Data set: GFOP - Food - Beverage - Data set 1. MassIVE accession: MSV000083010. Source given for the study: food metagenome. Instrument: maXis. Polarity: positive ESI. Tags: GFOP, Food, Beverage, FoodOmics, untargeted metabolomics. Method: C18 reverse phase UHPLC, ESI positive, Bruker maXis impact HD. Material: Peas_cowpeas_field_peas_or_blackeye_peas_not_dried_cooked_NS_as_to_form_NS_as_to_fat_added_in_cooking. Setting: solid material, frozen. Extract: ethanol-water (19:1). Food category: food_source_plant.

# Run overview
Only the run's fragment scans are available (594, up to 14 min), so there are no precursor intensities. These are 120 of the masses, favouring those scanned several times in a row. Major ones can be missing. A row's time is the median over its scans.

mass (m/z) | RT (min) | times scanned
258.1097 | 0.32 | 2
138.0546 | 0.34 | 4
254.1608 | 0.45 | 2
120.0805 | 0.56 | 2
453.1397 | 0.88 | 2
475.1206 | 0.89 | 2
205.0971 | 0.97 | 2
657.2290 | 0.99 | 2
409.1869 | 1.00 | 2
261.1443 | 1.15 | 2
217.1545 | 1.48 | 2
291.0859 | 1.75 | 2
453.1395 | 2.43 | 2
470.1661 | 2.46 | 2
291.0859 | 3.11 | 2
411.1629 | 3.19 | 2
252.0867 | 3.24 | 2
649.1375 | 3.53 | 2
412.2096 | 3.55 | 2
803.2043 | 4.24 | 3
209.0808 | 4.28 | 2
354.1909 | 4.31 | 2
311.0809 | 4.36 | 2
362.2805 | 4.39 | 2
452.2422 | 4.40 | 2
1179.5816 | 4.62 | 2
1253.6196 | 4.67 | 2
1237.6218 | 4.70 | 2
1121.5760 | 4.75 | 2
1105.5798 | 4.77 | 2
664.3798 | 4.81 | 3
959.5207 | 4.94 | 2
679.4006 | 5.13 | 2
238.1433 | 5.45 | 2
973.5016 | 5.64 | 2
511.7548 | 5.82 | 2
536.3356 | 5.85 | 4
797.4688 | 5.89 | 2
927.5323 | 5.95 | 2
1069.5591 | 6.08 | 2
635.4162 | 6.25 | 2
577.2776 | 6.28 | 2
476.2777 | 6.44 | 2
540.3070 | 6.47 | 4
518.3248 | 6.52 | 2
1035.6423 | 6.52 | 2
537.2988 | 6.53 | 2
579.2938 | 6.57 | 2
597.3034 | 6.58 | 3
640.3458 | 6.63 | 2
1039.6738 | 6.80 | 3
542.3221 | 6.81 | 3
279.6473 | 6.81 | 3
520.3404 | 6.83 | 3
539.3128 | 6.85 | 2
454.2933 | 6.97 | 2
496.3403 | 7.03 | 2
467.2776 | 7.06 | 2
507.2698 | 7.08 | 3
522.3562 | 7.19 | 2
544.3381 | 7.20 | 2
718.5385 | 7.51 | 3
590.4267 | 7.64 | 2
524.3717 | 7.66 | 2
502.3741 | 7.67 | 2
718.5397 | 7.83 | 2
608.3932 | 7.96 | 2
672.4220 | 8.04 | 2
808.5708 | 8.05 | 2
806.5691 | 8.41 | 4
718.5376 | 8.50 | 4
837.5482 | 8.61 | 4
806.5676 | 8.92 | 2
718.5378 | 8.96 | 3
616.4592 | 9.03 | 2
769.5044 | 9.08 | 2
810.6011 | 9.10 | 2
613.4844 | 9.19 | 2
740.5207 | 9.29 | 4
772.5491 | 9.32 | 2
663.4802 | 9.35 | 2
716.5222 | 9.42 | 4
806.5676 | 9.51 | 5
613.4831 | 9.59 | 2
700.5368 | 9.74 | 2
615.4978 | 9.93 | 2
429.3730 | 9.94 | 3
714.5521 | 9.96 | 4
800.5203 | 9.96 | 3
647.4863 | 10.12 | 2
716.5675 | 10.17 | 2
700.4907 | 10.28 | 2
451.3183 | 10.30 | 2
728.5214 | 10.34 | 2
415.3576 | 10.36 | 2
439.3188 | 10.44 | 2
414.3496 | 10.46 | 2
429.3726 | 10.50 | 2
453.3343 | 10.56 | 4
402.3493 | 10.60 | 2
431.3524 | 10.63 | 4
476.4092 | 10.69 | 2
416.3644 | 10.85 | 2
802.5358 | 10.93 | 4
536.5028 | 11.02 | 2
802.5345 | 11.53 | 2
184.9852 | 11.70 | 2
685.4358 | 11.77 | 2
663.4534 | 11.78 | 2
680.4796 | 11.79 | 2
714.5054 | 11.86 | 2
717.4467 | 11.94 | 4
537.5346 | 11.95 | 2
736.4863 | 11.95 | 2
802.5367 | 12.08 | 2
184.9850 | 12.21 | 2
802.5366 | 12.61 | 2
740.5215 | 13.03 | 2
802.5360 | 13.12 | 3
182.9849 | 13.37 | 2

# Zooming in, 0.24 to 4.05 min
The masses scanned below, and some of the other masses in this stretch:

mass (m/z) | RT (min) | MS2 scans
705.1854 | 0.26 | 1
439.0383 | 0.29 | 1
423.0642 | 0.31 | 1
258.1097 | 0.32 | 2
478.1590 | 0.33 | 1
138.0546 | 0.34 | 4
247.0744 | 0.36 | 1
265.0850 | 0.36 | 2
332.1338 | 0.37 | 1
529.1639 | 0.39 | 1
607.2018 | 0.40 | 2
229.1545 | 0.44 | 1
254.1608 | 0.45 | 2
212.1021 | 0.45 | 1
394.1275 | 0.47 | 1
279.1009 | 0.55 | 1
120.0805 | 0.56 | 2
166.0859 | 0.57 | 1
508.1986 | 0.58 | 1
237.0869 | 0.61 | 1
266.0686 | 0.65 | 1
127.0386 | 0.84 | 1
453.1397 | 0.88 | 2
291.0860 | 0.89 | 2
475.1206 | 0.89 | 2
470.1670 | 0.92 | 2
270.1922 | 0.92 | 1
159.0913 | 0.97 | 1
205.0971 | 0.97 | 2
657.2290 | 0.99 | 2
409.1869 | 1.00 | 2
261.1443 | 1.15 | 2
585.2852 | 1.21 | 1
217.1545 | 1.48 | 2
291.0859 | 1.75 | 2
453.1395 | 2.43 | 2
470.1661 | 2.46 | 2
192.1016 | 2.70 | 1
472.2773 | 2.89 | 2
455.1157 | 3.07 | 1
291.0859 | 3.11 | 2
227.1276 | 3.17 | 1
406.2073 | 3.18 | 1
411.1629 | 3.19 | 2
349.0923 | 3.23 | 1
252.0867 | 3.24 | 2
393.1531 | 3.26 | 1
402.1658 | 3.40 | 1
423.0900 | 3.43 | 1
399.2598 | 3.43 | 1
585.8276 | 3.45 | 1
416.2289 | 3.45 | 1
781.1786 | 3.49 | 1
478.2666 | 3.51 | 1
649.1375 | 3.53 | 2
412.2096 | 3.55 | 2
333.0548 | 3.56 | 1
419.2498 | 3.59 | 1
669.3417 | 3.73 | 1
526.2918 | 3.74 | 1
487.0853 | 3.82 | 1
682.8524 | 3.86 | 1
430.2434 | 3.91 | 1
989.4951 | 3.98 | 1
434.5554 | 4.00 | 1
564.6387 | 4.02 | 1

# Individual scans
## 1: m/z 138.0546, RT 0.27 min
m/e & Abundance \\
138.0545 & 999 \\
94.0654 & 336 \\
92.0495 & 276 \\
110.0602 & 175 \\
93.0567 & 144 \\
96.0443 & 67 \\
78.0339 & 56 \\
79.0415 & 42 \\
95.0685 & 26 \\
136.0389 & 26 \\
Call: Ion formula C7H8NO2+; adduct and structure open. (p = 1.00).
Fragment ions:
- 138.0545 C7H8NO2+ precursor
- 110.0602 C6H8NO+ (loss of CO)
- 96.0443 C5H6NO+ (loss of C2H2O)
- 94.0654 C6H8N+ (loss of CO2)
- 93.0567 C6H7N+•
- 92.0495 C6H6N+ (loss of CH2O2)
- 79.0415 C5H5N+•
- 78.0339 C5H4N+ (loss of C2H4O2)

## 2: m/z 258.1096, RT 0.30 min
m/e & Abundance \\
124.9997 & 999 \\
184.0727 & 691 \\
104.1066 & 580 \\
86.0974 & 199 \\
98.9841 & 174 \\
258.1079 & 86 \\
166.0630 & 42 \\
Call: C8H20NO6P, seen as [M+H]+. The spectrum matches Glycero-3-phosphocholine, C[N+](C)(C)CCOP(=O)([O-])OCC(O)CO (MSI level 2).
Fragment ions:
- 258.1079 C8H21NO6P+ precursor
- 184.0727 C5H15NO4P+ phosphocholine head group
- 166.0630 C5H13NO3P+ (*P(=O)([O-])OCC[N+](C)(C)C)
- 124.9997 C2H6O4P+
- 104.1066 C5H14NO+ choline
- 98.9841 H4O4P+

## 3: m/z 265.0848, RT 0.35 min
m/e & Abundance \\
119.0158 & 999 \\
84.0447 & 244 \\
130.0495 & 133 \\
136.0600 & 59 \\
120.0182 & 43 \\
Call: Likely Glutamyl-S-methylcysteine, CSCC(NC(=O)CCC(N)C(=O)O)C(=O)O (C9H16N2O5S, [M+H]+). (p = 0.71).
Fragment ions:
- 136.0600 C4H10NO4+
- 130.0495 C5H8NO3+ (*C(=O)CCC(N)C(=O)O)
- 119.0158 C4H7O2S+ (*C(CSC)C(=O)O)
- 84.0447 C4H6NO+
Structure candidates for C9H16N2O5S [M+H]+, most likely first:
- 71% Glutamyl-S-methylcysteine, CSCC(NC(=O)CCC(N)C(=O)O)C(=O)O
- 29% not listed

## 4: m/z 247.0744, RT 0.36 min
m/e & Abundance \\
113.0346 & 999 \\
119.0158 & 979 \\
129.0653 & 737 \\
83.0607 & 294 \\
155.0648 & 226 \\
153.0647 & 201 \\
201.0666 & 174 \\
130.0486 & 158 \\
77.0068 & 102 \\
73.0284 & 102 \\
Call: Likely formula C9H14N2O4S ([M+H]+, ion C9H15N2O4S+). (p = 0.78).
Fragment ions:
- 129.0653 C5H9N2O2+
- 119.0158 C4H7O2S+
- 113.0346 C4H5N2O2+
- 83.0607 C4H7N2+
- 73.0284 C3H5O2+

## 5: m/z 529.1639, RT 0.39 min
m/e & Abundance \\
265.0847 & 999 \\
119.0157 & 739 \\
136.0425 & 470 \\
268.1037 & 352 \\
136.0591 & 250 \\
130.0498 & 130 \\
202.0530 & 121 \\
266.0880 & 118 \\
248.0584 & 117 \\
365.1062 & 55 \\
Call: Elutes with scan 3, and the two masses fit one molecule, C9H16N2O5S, as [M+H]+ there and [2M+H]+ here. The ion is then C18H33N4O10S2+.
Fragment ions:
- 248.0584 C9H14NO5S+
- 202.0530 C8H12NO3S+
- 136.0425 C4H10NO2S+
- 130.0498 C5H8NO3+
- 119.0157 C4H7O2S+

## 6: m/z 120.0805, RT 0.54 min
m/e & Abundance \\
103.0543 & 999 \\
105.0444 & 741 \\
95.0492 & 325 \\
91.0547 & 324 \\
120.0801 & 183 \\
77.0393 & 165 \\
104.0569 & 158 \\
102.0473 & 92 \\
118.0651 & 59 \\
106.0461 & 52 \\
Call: Ion formula C8H10N+; adduct and structure open. May be an in-source fragment. (p = 1.00).
Fragment ions:
- 120.0801 C8H10N+ precursor
- 103.0543 C8H7+ (loss of NH3)
- 91.0547 C7H7+ (loss of CH3N)
- 77.0393 C6H5+ (loss of C2H5N)

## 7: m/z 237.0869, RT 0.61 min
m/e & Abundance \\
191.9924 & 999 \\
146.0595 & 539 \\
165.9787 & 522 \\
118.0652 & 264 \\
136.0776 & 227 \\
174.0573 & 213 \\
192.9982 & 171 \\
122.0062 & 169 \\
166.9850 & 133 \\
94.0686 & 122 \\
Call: Ion formula probably C11H13N2O4+. Some main peaks are unassigned, so the spectrum may be mixed.

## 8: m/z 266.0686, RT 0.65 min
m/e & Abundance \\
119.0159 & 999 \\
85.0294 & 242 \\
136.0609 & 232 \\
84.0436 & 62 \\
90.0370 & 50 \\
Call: Small ions: 84.0436 C4H6NO+. Ranked ion formulas (unconfirmed): C9H16NO6S+, score 0.19.

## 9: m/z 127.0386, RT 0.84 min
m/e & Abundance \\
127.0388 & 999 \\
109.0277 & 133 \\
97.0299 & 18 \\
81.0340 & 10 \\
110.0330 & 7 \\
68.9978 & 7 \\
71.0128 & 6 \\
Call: Ion formula C6H7O3+; adduct and structure open. (p = 1.00).
Fragment ions:
- 127.0388 C6H7O3+ precursor
- 109.0277 C6H5O2+ (loss of H2O)
- 81.0340 C5H5O+ (loss of CH2O2)
- 71.0128 C3H3O2+ (loss of C3H4O)
- 68.9978 C3HO2+ (loss of C3H6O)

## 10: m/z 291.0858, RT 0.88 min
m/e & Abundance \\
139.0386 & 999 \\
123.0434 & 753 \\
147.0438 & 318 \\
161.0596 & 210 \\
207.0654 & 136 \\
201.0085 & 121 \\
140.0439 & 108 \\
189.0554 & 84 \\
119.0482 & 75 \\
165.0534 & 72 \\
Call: C15H14O6, seen as [M+H]+. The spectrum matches epicatechin, Oc1cc(O)c2c(c1)OC(c1ccc(O)c(O)c1)C(O)C2 (MSI level 2). Ambiguous: 3`,4,4`,5,7-Pentahydroxyflavan (Oc1cc(O)c2c(c1)OC(c1ccc(O)c(O)c1)CC2O) fits too.
Fragment ions:
- 207.0654 C11H11O4+ (loss of C4H4O2)
- 189.0554 C11H9O3+
- 161.0596 C10H9O2+
- 147.0438 C9H7O2+
- 139.0386 C7H7O3+
- 123.0434 C7H7O2+
- 119.0482 C8H7O+

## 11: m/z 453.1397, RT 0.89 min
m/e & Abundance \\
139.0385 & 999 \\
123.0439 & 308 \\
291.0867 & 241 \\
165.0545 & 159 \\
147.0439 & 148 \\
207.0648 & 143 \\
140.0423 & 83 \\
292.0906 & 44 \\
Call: [M+H]+ of C21H24O11; a weak lead is Catechin 7-O-glucopyranoside, OCC1OC(Oc2cc(O)c3c(c2)OC(c2ccc(O)c(O)c2)C(O)C3)C(O)C(O)C1O or something close to it. (p = 0.53). Likely class: Flavonoids.
Fragment ions:
- 291.0867 C15H15O6+
- 207.0648 C11H11O4+
- 165.0545 C9H9O3+
- 147.0439 C9H7O2+
- 139.0385 C7H7O3+
- 123.0439 C7H7O2+
Structure candidates for C21H24O11 [M+H]+, most likely first:
- 48% Catechin 7-O-glucopyranoside, OCC1OC(Oc2cc(O)c3c(c2)OC(c2ccc(O)c(O)c2)C(O)C3)C(O)C(O)C1O
- 17% Catechin-5-O-glucoside, OCC1OC(Oc2cc(O)cc3c2CC(O)C(c2ccc(O)c(O)c2)O3)C(O)C(O)C1O
- 7% Catechin 4'-O-glucopyranoside, OCC1OC(Oc2ccc(C3Oc4cc(O)cc(O)c4CC3O)cc2O)C(O)C(O)C1O
- 5% Catechin 3'-glucoside, OCC1OC(Oc2cc(C3Oc4cc(O)cc(O)c4CC3O)ccc2O)C(O)C(O)C1O
- 23% not listed

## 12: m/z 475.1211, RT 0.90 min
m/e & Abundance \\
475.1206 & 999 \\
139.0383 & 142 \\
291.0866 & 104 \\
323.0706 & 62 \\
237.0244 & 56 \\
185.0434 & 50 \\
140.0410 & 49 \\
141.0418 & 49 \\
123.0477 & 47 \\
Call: Appears at about the same time as scan 11, and the two masses fit one molecule, C21H24O11, as [M+H]+ there and [M+Na]+ here. [M+Na]+ of C21H24O11; a weak lead is Catechin 7-O-glucopyranoside, OCC1OC(Oc2cc(O)c3c(c2)OC(c2ccc(O)c(O)c2)C(O)C3)C(O)C(O)C1O or something close to it. A better scan would help confirm this. (p = 0.51).
Fragment ions:
- 475.1206 C21H24NaO11+ precursor
- 291.0866 C15H15O6+
- 237.0244 C7H9O9+
- 185.0434 C8H9O5+
- 139.0383 C7H7O3+
Structure candidates for C21H24O11 [M+Na]+, most likely first:
- 25% Catechin 7-O-glucopyranoside, OCC1OC(Oc2cc(O)c3c(c2)OC(c2ccc(O)c(O)c2)C(O)C3)C(O)C(O)C1O
- 11% Catechin-5-O-glucoside, OCC1OC(Oc2cc(O)cc3c2CC(O)C(c2ccc(O)c(O)c2)O3)C(O)C(O)C1O
- 6% Catechin 3-O-glucose, OCC1OC(OC2Cc3c(O)cc(O)cc3OC2c2ccc(O)c(O)c2)C(O)C(O)C1O
- 58% not listed

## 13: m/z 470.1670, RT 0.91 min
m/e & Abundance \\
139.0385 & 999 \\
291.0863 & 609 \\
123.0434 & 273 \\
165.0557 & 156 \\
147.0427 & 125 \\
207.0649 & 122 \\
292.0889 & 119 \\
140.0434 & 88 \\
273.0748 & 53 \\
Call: Elutes with scan 11, and together they fit one molecule, C21H24O11, as [M+H]+ there and [M+NH4]+ here. [M+NH4]+ of C21H24O11; a weak lead is Catechin 7-O-glucopyranoside, OCC1OC(Oc2cc(O)c3c(c2)OC(c2ccc(O)c(O)c2)C(O)C3)C(O)C(O)C1O or something close to it. (p = 0.53). Likely class: Flavonoids.
Fragment ions:
- 291.0863 C15H15O6+
- 273.0748 C15H13O5+
- 207.0649 C11H11O4+
- 139.0385 C7H7O3+
- 123.0434 C7H7O2+
Structure candidates for C21H24O11 [M+NH4]+, most likely first:
- 22% Catechin 7-O-glucopyranoside, OCC1OC(Oc2cc(O)c3c(c2)OC(c2ccc(O)c(O)c2)C(O)C3)C(O)C(O)C1O
- 11% Catechin 3-O-glucose, OCC1OC(OC2Cc3c(O)cc(O)cc3OC2c2ccc(O)c(O)c2)C(O)C(O)C1O
- 10% Catechin-5-O-glucoside, OCC1OC(Oc2cc(O)cc3c2CC(O)C(c2ccc(O)c(O)c2)O3)C(O)C(O)C1O
- 4% Catechin 3'-glucoside, OCC1OC(Oc2cc(C3Oc4cc(O)cc(O)c4CC3O)ccc2O)C(O)C(O)C1O
- 4% Catechin 4'-O-glucopyranoside, OCC1OC(Oc2ccc(C3Oc4cc(O)cc(O)c4CC3O)cc2O)C(O)C(O)C1O
- 49% not listed

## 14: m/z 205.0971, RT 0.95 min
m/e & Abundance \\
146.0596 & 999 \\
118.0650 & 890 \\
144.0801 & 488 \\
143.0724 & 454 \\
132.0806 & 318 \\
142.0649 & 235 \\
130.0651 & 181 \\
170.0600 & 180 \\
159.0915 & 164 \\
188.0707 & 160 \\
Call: Tryptophan, C11H12N2O2, [M+H]+, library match (level 2). SMILES NC(Cc1c[nH]c2ccccc12)C(=O)O.
Fragment ions:
- 188.0707 C11H10NO2+ (loss of NH3)
- 170.0600 C11H8NO+ (loss of H2O + NH3)
- 159.0915 C10H11N2+ tryptophan immonium
- 146.0596 C9H8NO+ (loss of C2H5NO)
- 144.0801 C10H10N+ (loss of CH3NO2)
- 143.0724 C10H9N+•
- 142.0649 C10H8N+ (loss of CH5NO2)
- 132.0806 C9H10N+ (*Cc1c[nH]c2ccccc12)
- 130.0651 C9H8N+ indolylmethyl (quinolinium)
- 118.0650 C8H8N+ (*c1c[nH]c2ccccc12)

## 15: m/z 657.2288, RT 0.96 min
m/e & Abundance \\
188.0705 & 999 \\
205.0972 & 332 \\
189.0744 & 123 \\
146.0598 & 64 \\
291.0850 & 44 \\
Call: Ranked ion formulas (unconfirmed): C32H37N2O13+, score 0.09.

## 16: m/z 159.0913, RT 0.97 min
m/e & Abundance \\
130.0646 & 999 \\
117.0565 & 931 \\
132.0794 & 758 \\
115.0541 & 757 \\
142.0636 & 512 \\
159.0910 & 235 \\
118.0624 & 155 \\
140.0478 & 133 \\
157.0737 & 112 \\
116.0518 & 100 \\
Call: Precursor loses NH3 to 142.0636, HCN to 132.0794. Small ions: 130.0646 C9H8N+, 115.0541 C9H7+. Often a marker: 130.0646 (indole methylene); isomers are possible.

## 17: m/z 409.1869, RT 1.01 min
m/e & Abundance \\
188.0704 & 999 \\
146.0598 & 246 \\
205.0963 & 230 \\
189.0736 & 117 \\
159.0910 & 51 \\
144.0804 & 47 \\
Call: Appears at about the same time as scan 14, and together they fit one molecule, C11H12N2O2, as [M+H]+ there and [2M+H]+ here. So this ion is probably C22H25N4O4+.
Fragment ions:
- 205.0963 C11H13N2O2+
- 188.0704 C11H10NO2+
- 159.0910 C10H11N2+
- 146.0598 C9H8NO+
- 144.0804 C10H10N+

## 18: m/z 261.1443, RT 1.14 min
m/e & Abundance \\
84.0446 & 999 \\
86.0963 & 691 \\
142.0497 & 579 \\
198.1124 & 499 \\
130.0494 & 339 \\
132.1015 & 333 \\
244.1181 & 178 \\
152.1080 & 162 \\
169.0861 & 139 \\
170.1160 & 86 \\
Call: gamma-Glutamylleucine, CC(C)CC(NC(=O)CCC(N)C(=O)O)C(=O)O or a close isomer (C11H20N2O5, [M+H]+). (p = 0.91).
Fragment ions:
- 244.1181 C11H18NO5+ (loss of NH3)
- 198.1124 C10H16NO3+ (loss of CH5NO2)
- 169.0861 C9H13O3+ (loss of C2H8N2O2)
- 142.0497 C6H8NO3+
- 132.1015 C6H14NO2+
- 130.0494 C5H8NO3+
- 86.0963 C5H12N+
- 84.0446 C4H6NO+
Structure candidates for C11H20N2O5 [M+H]+, most likely first:
- 48% gamma-Glutamylleucine, CC(C)CC(NC(=O)CCC(N)C(=O)O)C(=O)O
- 5% gamma-Glu-Ile, CCC(C)C(NC(=O)CCC(N)C(=O)O)C(=O)O
- 4% CC(C)CC(NC(CCC(N)=O)C(=O)O)C(=O)O
- 3% Glu-Leu, CC(C)CC(NC(=O)C(N)CCC(=O)O)C(=O)O
- 40% not listed

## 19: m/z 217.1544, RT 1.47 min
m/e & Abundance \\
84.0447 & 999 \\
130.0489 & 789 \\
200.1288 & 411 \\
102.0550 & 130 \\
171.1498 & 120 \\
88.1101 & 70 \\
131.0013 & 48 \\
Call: Likely formula C10H20N2O3 ([M+H]+, ion C10H21N2O3+). (p = 0.92). Likely class: Carboxylic acids and derivatives.
Fragment ions:
- 200.1288 C10H18NO3+ (loss of NH3)
- 171.1498 C9H19N2O+ (loss of CH2O2)
- 130.0489 C5H8NO3+ (loss of C5H13N)
- 102.0550 C4H8NO2+
- 84.0447 C4H6NO+
Structure candidates for C10H20N2O3 [M+H]+, most likely first:
- 17% 2-amino-5-oxo-5-(pentylamino)pentanoic acid, CCCCCNC(=O)CCC(N)C(=O)O
- 8% CC(C)CCNC(=O)CCC(N)C(=O)O (in silico)
- 5% 2-amino-5-(2-methylbutylamino)-5-oxopentanoic acid, CCC(C)CNC(=O)CCC(N)C(=O)O (in silico)
- 70% not listed

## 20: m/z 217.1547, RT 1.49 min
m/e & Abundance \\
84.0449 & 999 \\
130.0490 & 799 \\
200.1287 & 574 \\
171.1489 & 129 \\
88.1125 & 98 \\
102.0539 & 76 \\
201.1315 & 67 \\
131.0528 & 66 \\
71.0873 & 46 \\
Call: Likely formula C10H20N2O3 ([M+H]+, ion C10H21N2O3+). (p = 0.94).
Fragment ions:
- 200.1287 C10H18NO3+ (loss of NH3)
- 171.1489 C9H19N2O+ (loss of CH2O2)
- 130.0490 C5H8NO3+ (loss of C5H13N)
- 102.0539 C4H8NO2+
- 88.1125 C5H14N+
- 84.0449 C4H6NO+
Structure candidates for C10H20N2O3 [M+H]+, most likely first:
- 17% 2-amino-5-oxo-5-(pentylamino)pentanoic acid, CCCCCNC(=O)CCC(N)C(=O)O
- 8% CC(C)CCNC(=O)CCC(N)C(=O)O (in silico)
- 5% 2-amino-5-(2-methylbutylamino)-5-oxopentanoic acid, CCC(C)CNC(=O)CCC(N)C(=O)O (in silico)
- 70% not listed

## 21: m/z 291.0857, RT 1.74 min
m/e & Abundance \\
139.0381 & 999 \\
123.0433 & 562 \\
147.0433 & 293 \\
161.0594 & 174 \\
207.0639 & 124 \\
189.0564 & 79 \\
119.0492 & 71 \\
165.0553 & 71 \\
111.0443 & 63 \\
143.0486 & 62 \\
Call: [M+H]+, C15H14O6, Oc1cc(O)c2c(c1)OC(c1ccc(O)c(O)c1)C(O)C2, epicatechin [level 2] Could also be 3`,4,4`,5,7-Pentahydroxyflavan (Oc1cc(O)c2c(c1)OC(c1ccc(O)c(O)c1)CC2O).
Fragment ions:
- 207.0639 C11H11O4+ (loss of C4H4O2)
- 165.0553 C9H9O3+
- 161.0594 C10H9O2+
- 147.0433 C9H7O2+
- 143.0486 C10H7O+
- 139.0381 C7H7O3+
- 123.0433 C7H7O2+
- 119.0492 C8H7O+
- 111.0443 C6H7O2+

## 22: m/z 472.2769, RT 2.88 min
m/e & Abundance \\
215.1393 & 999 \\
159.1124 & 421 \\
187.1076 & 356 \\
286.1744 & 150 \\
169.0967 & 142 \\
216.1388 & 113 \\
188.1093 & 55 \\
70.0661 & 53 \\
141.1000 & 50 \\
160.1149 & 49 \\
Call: Likely formula C21H37N5O7 ([M+H]+, ion C21H38N5O7+). A better scan would help confirm this. (p = 0.89).
Fragment ions:
- 286.1744 C13H24N3O4+
- 216.1388 C14H18NO+
- 215.1393 C10H19N2O3+
- 187.1076 C8H15N2O3+
- 169.0967 C8H13N2O2+
- 159.1124 C7H15N2O2+

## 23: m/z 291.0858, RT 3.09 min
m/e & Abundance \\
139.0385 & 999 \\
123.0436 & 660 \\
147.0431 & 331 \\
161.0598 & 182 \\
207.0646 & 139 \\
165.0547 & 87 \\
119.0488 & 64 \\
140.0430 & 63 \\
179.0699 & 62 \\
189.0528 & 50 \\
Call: Putatively epicatechin (C15H14O6, [M+H]+): Oc1cc(O)c2c(c1)OC(c1ccc(O)c(O)c1)C(O)C2 Could also be 3`,4,4`,5,7-Pentahydroxyflavan (Oc1cc(O)c2c(c1)OC(c1ccc(O)c(O)c1)CC2O).
Fragment ions:
- 207.0646 C11H11O4+ (loss of C4H4O2)
- 179.0699 C10H11O3+
- 165.0547 C9H9O3+
- 161.0598 C10H9O2+
- 147.0431 C9H7O2+
- 139.0385 C7H7O3+
- 123.0436 C7H7O2+
- 119.0488 C8H7O+

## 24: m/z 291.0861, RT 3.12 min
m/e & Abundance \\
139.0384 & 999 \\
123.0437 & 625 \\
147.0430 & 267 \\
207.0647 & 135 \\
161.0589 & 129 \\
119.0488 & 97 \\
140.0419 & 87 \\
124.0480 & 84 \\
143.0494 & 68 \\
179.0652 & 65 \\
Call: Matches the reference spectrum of epicatechin. Formula C15H14O6, ion [M+H]+, structure Oc1cc(O)c2c(c1)OC(c1ccc(O)c(O)c1)C(O)C2. The isomer 3`,4,4`,5,7-Pentahydroxyflavan (Oc1cc(O)c2c(c1)OC(c1ccc(O)c(O)c1)CC2O) fits about as well.
Fragment ions:
- 207.0647 C11H11O4+ (loss of C4H4O2)
- 161.0589 C10H9O2+
- 147.0430 C9H7O2+
- 143.0494 C10H7O+
- 139.0384 C7H7O3+
- 123.0437 C7H7O2+
- 119.0488 C8H7O+

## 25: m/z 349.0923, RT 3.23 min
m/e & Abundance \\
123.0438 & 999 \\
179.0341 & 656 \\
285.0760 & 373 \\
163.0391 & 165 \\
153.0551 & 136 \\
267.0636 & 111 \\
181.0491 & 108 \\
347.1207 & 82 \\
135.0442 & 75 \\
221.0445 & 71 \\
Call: Likely formula C17H16O8 ([M+H]+, ion C17H17O8+). (p = 0.98). Likely class: Flavonoids.
Fragment ions:
- 285.0760 C16H13O5+ (loss of CH2O2 + H2O)
- 267.0636 C16H11O4+
- 221.0445 C11H9O5+
- 181.0491 C9H9O4+
- 179.0341 C9H7O4+
- 163.0391 C9H7O3+
- 153.0551 C8H9O3+
- 135.0442 C8H7O2+
- 123.0438 C7H7O2+
Structure candidates for C17H16O8 [M+H]+, most likely first:
- 27% Dryopteric acid, O=C(O)CC1c2c(O)cc(O)cc2OC(c2ccc(O)c(O)c2)C1O
- 73% not listed

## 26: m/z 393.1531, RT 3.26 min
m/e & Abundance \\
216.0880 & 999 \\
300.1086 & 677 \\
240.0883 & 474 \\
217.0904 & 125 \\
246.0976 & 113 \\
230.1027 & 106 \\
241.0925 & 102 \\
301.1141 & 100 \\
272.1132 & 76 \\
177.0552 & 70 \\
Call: [M+H]+ of C16H20N6O6; best candidate, uncertain: COC(=O)NC(C(=O)OC)C(O)Cc1c(C)nc2n(C)c3nc[nH]c3c(=O)n12. (p = 0.65).
Fragment ions:
- 300.1086 C14H14N5O3+ (loss of C2H7NO3)
- 240.0883 C12H10N5O+
- 216.0880 C10H10N5O+
- 177.0552 C10H9O3+
Structure candidates for C16H20N6O6 [M+H]+, most likely first:
- 65% COC(=O)NC(C(=O)OC)C(O)Cc1c(C)nc2n(C)c3nc[nH]c3c(=O)n12
- 3% COC(=O)NC(CC(O)c1c(C)nc2n(C)c3nc[nH]c3c(=O)n12)C(=O)OC (in silico)
- 32% not listed

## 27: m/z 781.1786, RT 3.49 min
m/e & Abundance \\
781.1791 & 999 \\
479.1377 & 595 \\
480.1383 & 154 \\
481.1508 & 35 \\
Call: Likely formula C32H38O21 ([M+Na]+, ion C32H38NaO21+). (p = 0.78).
Structure candidates for C32H38O21 [M+Na]+, most likely first:
- 25% O=c1c(OC2OC(CO)C(O)C(O)C2OC2OCC(O)C(OC3OC(CO)C(O)C(O)C3O)C2O)c(-c2ccc(O)c(O)c2)oc2cc(O)cc(O)c12
- 8% O=c1c(OC2OC(CO)C(O)C(OC3OC(CO)C(O)C(O)C3O)C2OC2OCC(O)C(O)C2O)c(-c2ccc(O)c(O)c2)oc2cc(O)cc(O)c12
- 67% not listed

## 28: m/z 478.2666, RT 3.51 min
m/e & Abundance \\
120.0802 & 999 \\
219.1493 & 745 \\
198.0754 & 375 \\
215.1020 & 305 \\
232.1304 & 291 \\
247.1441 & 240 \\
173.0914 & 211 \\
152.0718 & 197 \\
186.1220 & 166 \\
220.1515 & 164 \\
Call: Likely formula C23H35N5O6 ([M+H]+, ion C23H36N5O6+). (p = 0.95).
Fragment ions:
- 247.1441 C14H19N2O2+
- 219.1493 C13H19N2O+
- 215.1020 C9H15N2O4+
- 198.0754 C9H12NO4+
- 173.0914 C7H13N2O3+
- 120.0802 C8H10N+
Structure candidates for C23H35N5O6 [M+H]+, most likely first:
- 8% CC(C)C(NC(=O)C(CC(N)=O)NC(=O)C(NC(=O)C(N)Cc1ccccc1)C(C)C)C(=O)O (in silico)
- 3% CC(C)C(N)C(=O)NC(Cc1ccccc1)C(=O)NC(CC(N)=O)C(=O)NC(C(=O)O)C(C)C (in silico)
- 89% not listed

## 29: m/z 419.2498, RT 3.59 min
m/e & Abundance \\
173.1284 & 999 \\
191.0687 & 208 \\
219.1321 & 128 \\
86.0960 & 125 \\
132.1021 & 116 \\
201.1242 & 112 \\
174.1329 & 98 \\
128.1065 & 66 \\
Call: Likely formula C18H34N4O7 ([M+H]+, ion C18H35N4O7+). (p = 0.94).
Fragment ions:
- 201.1242 C9H17N2O3+
- 191.0687 C9H9N3O2+•
- 173.1284 C8H17N2O2+
- 132.1021 C6H14NO2+
- 128.1065 C7H14NO+
- 86.0960 C5H12N+
Structure candidates for C18H34N4O7 [M+H]+, most likely first:
- 4% CC(C)CC(NC(=O)C(CO)NC(=O)C(CC(C)C)NC(=O)C(N)CO)C(=O)O (in silico)
- 3% CCC(C)C(NC(=O)C(N)CO)C(=O)NC(CO)C(=O)NC(CC(C)C)C(=O)O (in silico)
- 3% CCC(C)C(NC(=O)C(CO)NC(=O)C(NC(=O)C(N)CO)C(C)CC)C(=O)O (in silico)
- 90% not listed

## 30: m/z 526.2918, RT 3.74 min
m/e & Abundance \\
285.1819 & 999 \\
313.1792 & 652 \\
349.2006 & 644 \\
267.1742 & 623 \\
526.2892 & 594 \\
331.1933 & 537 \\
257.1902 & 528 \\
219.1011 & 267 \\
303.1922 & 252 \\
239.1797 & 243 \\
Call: Ranked ion formulas (unconfirmed): C29H40N3O6+, score 0.14.

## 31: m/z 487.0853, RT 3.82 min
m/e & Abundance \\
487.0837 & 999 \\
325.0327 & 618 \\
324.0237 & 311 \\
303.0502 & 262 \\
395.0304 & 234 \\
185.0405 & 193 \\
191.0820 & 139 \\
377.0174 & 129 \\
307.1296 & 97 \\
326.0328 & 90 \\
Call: Hyperoside, O=c1c(OC2OC(CO)C(O)C(O)C2O)c(-c2ccc(O)c(O)c2)oc2cc(O)cc(O)c12 or a close isomer (C21H20O12, [M+Na]+). (p = 0.92).
Fragment ions:
- 487.0837 C21H20NaO12+ precursor
- 325.0327 C15H10NaO7+
- 324.0237 C15H9NaO7+•
- 303.0502 C15H11O7+
Structure candidates for C21H20O12 [M+Na]+, most likely first:
- 40% Hyperoside, O=c1c(OC2OC(CO)C(O)C(O)C2O)c(-c2ccc(O)c(O)c2)oc2cc(O)cc(O)c12
- 4% Spiraeoside, O=c1c(O)c(-c2ccc(OC3OC(CO)C(O)C(O)C3O)c(O)c2)oc2cc(O)cc(O)c12
- 56% not listed

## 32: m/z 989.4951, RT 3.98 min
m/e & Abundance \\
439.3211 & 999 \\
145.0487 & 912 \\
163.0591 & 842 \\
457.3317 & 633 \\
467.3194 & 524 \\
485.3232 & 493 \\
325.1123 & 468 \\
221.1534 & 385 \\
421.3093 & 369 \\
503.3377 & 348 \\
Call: [M+H]+ of C48H76O21; a weak lead is CC1(C)CCC2(C(=O)OC3OC(CO)C(O)C(O)C3O)CCC3(C)C(=CCC4C5(C)CC(O)C(OC6OC(COC7OC(CO)C(O)C(O)C7O)C(O)C(O)C6O)C(C)(C(=O)O)C5CCC43C)C2C1 or something close to it. (p = 0.51).
Fragment ions:
- 503.3377 C30H47O6+
- 485.3232 C30H45O5+
- 467.3194 C23H47O9+
- 457.3317 C29H45O4+
- 439.3211 C29H43O3+
- 421.3093 C29H41O2+
- 325.1123 C12H21O10+
- 221.1534 C14H21O2+
- 163.0591 C6H11O5+
- 145.0487 C6H9O4+
Structure candidates for C48H76O21 [M+H]+, most likely first:
- 5% CC1(C)CCC2(C(=O)OC3OC(CO)C(O)C(O)C3O)CCC3(C)C(=CCC4C5(C)CC(O)C(OC6OC(COC7OC(CO)C(O)C(O)C7O)C(O)C(O)C6O)C(C)(C(=O)O)C5CCC43C)C2C1
- 4% CC1(C)CCC2(C(=O)OC3OC(CO)C(O)C(O)C3O)CCC3(C)C(=CCC4C5(C)CC(O)C(OC6OC(CO)C(OC7OC(CO)C(O)C(O)C7O)C(O)C6O)C(C)(C(=O)O)C5CCC43C)C2C1
- 4% Medicagenic acid 3-O-triglucoside, CC1(C)CCC2(C(=O)O)CCC3(C)C(=CCC4C5(C)CC(O)C(OC6OC(CO)C(O)C(OC7OC(COC8OC(CO)C(O)C(O)C8O)C(O)C(O)C7O)C6O)C(C)(C(=O)O)C5CCC43C)C2C1
- 87% not listed

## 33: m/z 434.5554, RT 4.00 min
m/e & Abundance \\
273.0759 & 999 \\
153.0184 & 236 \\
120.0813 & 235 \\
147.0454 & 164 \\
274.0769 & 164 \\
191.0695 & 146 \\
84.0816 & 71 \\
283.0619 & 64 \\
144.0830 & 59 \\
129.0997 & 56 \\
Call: Small ions: 120.0813 C8H10N+, 84.0816 C5H10N+. Often a marker: 120.0813 (phenylalanine immonium); isomers are possible.

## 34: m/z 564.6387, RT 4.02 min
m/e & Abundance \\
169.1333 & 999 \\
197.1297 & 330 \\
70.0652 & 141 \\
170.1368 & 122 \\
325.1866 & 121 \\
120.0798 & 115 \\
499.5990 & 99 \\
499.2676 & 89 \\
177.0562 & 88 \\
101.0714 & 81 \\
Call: Small ions: 120.0798 C8H10N+, 101.0714 C4H9N2O+, 70.0652 C4H8N+.

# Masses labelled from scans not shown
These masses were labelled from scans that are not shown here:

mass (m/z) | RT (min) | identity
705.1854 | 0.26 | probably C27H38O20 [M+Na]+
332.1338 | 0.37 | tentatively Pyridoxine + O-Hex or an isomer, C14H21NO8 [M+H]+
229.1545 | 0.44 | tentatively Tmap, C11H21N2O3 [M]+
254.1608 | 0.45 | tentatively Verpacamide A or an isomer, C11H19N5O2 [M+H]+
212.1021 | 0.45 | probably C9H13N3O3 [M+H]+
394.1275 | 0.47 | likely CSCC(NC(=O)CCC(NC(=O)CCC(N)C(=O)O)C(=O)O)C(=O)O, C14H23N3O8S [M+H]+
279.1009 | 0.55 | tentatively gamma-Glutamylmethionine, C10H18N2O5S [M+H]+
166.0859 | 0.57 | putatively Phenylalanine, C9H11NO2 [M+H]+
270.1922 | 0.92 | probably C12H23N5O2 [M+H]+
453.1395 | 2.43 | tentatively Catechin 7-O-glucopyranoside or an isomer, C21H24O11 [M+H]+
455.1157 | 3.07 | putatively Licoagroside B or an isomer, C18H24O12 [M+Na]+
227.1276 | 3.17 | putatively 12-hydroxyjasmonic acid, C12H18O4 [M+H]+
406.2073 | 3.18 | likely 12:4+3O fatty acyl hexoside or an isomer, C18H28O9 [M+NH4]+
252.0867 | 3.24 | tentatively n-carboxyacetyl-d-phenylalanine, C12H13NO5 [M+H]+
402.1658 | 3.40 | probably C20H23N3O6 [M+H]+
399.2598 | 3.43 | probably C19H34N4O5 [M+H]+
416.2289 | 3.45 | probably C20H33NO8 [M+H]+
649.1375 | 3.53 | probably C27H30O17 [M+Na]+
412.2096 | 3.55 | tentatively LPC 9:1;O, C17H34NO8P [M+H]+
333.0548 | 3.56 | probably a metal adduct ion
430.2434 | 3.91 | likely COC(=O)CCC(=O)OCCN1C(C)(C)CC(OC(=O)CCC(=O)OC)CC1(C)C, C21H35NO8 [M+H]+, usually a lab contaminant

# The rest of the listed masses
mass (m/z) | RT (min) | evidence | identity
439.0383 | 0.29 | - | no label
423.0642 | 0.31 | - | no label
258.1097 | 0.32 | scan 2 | putatively Glycero-3-phosphocholine, C8H20NO6P [M+H]+
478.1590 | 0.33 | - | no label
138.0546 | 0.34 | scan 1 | C7H8NO2+
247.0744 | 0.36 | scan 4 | probably C9H14N2O4S [M+H]+
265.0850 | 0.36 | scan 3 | likely Glutamyl-S-methylcysteine, C9H16N2O5S [M+H]+
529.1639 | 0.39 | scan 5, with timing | probably [2M+H]+ of the molecule that gives 265.0850 (likely Glutamyl-S-methylcysteine)
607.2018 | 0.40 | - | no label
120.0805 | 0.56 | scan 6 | C8H10N+
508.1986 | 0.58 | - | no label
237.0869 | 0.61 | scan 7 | tentatively C11H13N2O4+ (the spectrum may be mixed)
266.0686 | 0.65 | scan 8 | no label
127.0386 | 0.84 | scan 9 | C6H7O3+
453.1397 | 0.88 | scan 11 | tentatively Catechin 7-O-glucopyranoside or an isomer, C21H24O11 [M+H]+
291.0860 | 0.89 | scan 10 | putatively epicatechin or an isomer, C15H14O6 [M+H]+
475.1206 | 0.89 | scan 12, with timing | probably [M+Na]+ of the molecule that gives 453.1397 (tentatively Catechin 7-O-glucopyranoside or an isomer)
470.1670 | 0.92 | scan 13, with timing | probably [M+NH4]+ of the molecule that gives 453.1397 (tentatively Catechin 7-O-glucopyranoside or an isomer)
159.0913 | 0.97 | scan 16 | no label
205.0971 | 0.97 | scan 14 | putatively Tryptophan, C11H12N2O2 [M+H]+
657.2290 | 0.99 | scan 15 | no label
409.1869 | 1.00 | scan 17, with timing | probably [2M+H]+ of the molecule that gives 205.0971 (putatively Tryptophan)
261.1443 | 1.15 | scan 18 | gamma-Glutamylleucine or an isomer, C11H20N2O5 [M+H]+
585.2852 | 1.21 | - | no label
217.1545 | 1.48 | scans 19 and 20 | probably C10H20N2O3 [M+H]+
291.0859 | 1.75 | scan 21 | putatively epicatechin or an isomer, C15H14O6 [M+H]+
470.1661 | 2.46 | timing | probably [M+NH4]+ of the molecule that gives 453.1395 (tentatively Catechin 7-O-glucopyranoside or an isomer)
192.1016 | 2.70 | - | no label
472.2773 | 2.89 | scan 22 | probably C21H37N5O7 [M+H]+
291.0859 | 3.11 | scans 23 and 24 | putatively epicatechin or an isomer, C15H14O6 [M+H]+
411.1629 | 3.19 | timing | probably [M+Na]+ of the molecule that gives 406.2073 (likely 12:4+3O fatty acyl hexoside or an isomer)
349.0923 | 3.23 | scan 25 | probably C17H16O8 [M+H]+
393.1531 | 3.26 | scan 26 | tentatively COC(=O)NC(C(=O)OC)C(O)Cc1c(C)nc2n(C)c3nc[nH]c3c(=O)n12, C16H20N6O6 [M+H]+
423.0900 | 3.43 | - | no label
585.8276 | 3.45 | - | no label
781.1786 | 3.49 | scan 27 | probably C32H38O21 [M+Na]+
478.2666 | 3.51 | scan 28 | probably C23H35N5O6 [M+H]+
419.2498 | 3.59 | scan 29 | probably C18H34N4O7 [M+H]+
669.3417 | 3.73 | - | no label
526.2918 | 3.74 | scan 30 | no label
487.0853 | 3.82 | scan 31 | Hyperoside or an isomer, C21H20O12 [M+Na]+
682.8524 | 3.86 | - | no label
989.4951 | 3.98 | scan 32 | tentatively CC1(C)CCC2(C(=O)OC3OC(CO)C(O)C(O)C3O)CCC3(C)C(=CCC4C5(C)CC(O)C(OC6OC(COC7OC(CO)C(O)C(O)C7O)C(O)C(O)C6O)C(C)(C(=O)O)C5CCC43C)C2C1 or an isomer, C48H76O21 [M+H]+
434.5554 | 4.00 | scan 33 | no label
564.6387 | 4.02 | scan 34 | no label

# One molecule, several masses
- At 0.36 min, 2 masses probably come from one molecule, likely Glutamyl-S-methylcysteine (C9H16N2O5S): 265.0850 [M+H]+ and 529.1639 [2M+H]+.
- At 0.88 min, 3 masses probably come from one molecule, tentatively Catechin 7-O-glucopyranoside or an isomer (C21H24O11): 453.1397 [M+H]+, 475.1206 [M+Na]+ and 470.1670 [M+NH4]+.
- At 0.97 min, 2 masses probably come from one molecule, putatively Tryptophan (C11H12N2O2): 205.0971 [M+H]+ and 409.1869 [2M+H]+.
- At 2.43 min, 2 masses probably come from one molecule, tentatively Catechin 7-O-glucopyranoside or an isomer (C21H24O11): 453.1395 [M+H]+ and 470.1661 [M+NH4]+.
- At 3.18 min, 2 masses probably come from one molecule, likely 12:4+3O fatty acyl hexoside or an isomer (C18H28O9): 406.2073 [M+NH4]+ and 411.1629 [M+Na]+.